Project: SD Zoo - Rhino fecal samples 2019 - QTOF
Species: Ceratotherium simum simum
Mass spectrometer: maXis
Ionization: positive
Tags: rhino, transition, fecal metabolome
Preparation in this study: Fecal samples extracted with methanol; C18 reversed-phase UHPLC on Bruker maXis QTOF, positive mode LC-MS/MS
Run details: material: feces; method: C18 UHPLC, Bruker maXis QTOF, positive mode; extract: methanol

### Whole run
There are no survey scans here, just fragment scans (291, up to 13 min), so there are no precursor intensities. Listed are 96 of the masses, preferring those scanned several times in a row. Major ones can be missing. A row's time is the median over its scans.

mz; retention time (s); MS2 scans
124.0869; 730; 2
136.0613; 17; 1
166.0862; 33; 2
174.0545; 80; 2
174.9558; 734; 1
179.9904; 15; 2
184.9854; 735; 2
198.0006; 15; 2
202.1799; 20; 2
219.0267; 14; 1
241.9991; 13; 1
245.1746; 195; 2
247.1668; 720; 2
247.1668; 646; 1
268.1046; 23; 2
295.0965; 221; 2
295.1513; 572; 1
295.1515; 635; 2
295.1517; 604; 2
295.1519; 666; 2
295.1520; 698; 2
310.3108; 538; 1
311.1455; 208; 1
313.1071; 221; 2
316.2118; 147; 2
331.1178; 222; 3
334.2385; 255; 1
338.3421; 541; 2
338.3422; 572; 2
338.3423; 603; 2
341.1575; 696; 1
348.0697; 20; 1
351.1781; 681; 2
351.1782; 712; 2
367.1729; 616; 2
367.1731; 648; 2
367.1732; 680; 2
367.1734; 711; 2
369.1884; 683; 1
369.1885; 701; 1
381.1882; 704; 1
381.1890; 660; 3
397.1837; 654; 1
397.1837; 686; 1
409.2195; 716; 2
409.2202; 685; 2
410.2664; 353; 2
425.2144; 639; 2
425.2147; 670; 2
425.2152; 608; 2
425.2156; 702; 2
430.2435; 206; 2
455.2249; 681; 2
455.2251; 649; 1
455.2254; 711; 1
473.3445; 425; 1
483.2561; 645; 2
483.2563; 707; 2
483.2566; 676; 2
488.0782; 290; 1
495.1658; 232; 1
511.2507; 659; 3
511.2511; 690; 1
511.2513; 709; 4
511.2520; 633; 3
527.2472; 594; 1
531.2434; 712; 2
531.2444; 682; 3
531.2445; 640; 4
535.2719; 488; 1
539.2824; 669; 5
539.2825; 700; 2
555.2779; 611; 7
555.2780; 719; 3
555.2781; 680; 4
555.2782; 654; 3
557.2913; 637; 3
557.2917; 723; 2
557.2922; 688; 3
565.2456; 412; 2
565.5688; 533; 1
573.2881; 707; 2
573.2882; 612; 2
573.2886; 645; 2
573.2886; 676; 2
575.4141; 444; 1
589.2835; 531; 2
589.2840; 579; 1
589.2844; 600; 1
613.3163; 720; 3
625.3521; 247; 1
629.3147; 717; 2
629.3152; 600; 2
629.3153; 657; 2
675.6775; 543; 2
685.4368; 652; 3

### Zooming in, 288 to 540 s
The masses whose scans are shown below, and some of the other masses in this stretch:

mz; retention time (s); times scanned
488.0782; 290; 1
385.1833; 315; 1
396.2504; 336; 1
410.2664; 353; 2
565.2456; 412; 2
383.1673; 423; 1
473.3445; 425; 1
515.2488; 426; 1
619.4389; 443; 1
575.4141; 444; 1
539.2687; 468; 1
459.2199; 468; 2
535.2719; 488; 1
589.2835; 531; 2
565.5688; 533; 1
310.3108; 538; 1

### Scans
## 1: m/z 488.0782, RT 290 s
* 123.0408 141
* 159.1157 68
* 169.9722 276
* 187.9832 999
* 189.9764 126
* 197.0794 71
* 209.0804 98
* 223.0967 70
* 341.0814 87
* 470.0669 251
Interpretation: Likely inorganic or metal-containing ion. Estimated probability 0.80.

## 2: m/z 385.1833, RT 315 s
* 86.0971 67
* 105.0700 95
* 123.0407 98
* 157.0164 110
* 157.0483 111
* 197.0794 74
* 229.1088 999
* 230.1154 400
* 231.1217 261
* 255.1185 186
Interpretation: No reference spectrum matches. No confident formula. Low-mass fragments fit 105.0700 C8H9+, 86.0971 C5H12N+.

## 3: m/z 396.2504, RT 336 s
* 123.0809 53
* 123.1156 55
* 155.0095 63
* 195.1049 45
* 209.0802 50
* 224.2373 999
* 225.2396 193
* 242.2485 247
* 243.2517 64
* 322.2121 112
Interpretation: C18H39NO6P+; most likely C18H38NO6P as [M+H]+. No structure assigned. Estimated probability 0.77.
Peak formulas, by exact mass: 123.0809 C8H11O+; 155.0095 C3H8O5P+; 224.2373 C15H30N+; 242.2485 C15H32NO+

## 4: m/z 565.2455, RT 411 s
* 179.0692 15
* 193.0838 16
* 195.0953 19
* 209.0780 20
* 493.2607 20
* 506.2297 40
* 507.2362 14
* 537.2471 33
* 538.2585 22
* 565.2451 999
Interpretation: Ion formula probably C33H33N4O5+. A better scan would help confirm this. Estimated probability 0.72.
Candidates for C33H32N4O5 [M+H]+, with the chance of each: C=CC1=C(C)c2nc1cc1[nH]c(cc3nc(cc4[nH]c([o+]2)c(C=C)c4C)C(C)=C3CCC(=O)O)c(CCC(=O)[O-])c1C, p=0.07; C=CC1=C(C)C2=NC1=Cc1[nH]c(c(CCC(=O)O)c1C)C=C1N=C(C=C3N=C(O2)C(C=C)=C3C)C(C)=C1CCC(=O)O, p=0.04; something else, p=0.89
Peak formulas, by exact mass: 493.2607 C31H33N4O2+ (loss of C2O3); 507.2362 C31H31N4O3+ (loss of C2H2O2); 537.2471 C32H33N4O4+ (loss of CO); 565.2451 C33H33N4O5+ precursor

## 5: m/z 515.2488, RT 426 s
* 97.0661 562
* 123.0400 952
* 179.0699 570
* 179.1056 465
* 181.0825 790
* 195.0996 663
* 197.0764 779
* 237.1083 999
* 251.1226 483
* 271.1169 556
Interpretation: Ion formula probably C23H40NaO11+. A better scan would help confirm this. Estimated probability 0.70.
Peak formulas, by exact mass: 179.1056 C11H15O2+; 271.1169 C13H19O6+

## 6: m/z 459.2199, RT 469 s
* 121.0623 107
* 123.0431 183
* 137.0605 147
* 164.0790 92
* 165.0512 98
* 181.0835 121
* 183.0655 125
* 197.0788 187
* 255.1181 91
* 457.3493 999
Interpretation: Likely magnesium adduct ion: MgC16H38N3O8Cl+. A better scan would help confirm this. Estimated probability 0.83.

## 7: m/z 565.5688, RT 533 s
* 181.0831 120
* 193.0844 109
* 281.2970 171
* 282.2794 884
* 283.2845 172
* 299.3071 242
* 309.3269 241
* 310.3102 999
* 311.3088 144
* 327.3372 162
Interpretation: Ion formula probably C36H73N2O2+. A better scan would help confirm this. Estimated probability 0.81.
Candidates for C36H72N2O2 [M+H]+, with the chance of each: N-[2-(hexadecanoylamino)ethyl]octadecanamide, CCCCCCCCCCCCCCCCCC(=O)NCCNC(=O)CCCCCCCCCCCCCCC, p=0.15; N-[4-(hexadecanoylamino)butyl]hexadecanamide, CCCCCCCCCCCCCCCC(=O)NCCCCNC(=O)CCCCCCCCCCCCCCC, p=0.10; something else, p=0.75
Peak formulas, by exact mass: 282.2794 C18H36NO+; 309.3269 C20H41N2+; 310.3102 C20H40NO+; 327.3372 C20H43N2O+

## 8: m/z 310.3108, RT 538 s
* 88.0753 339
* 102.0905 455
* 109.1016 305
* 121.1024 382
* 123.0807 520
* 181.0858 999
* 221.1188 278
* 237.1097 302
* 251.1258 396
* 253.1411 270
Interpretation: Ion formula probably C20H40NO+. A better scan would help confirm this. Some main peaks are unassigned, so the spectrum may be mixed.

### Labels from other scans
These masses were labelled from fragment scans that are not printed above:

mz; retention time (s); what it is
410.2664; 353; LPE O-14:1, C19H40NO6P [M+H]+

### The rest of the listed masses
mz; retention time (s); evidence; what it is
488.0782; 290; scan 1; probably an inorganic or metal-containing ion
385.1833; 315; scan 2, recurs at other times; unassigned (perhaps background, or a peak's tail)
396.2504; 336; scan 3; probably C18H38NO6P [M+H]+
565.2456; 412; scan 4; tentatively C33H33N4O5+
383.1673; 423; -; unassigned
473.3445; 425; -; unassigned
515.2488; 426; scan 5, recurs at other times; tentatively C23H40NaO11+ (perhaps background, or a peak's tail)
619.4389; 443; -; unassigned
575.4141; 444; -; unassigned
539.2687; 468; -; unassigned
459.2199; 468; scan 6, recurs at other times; probably a magnesium adduct ion (perhaps background, or a peak's tail)
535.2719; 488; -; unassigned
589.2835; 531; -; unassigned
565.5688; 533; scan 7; tentatively C36H73N2O2+
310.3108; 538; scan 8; tentatively C20H40NO+ (the spectrum may be mixed)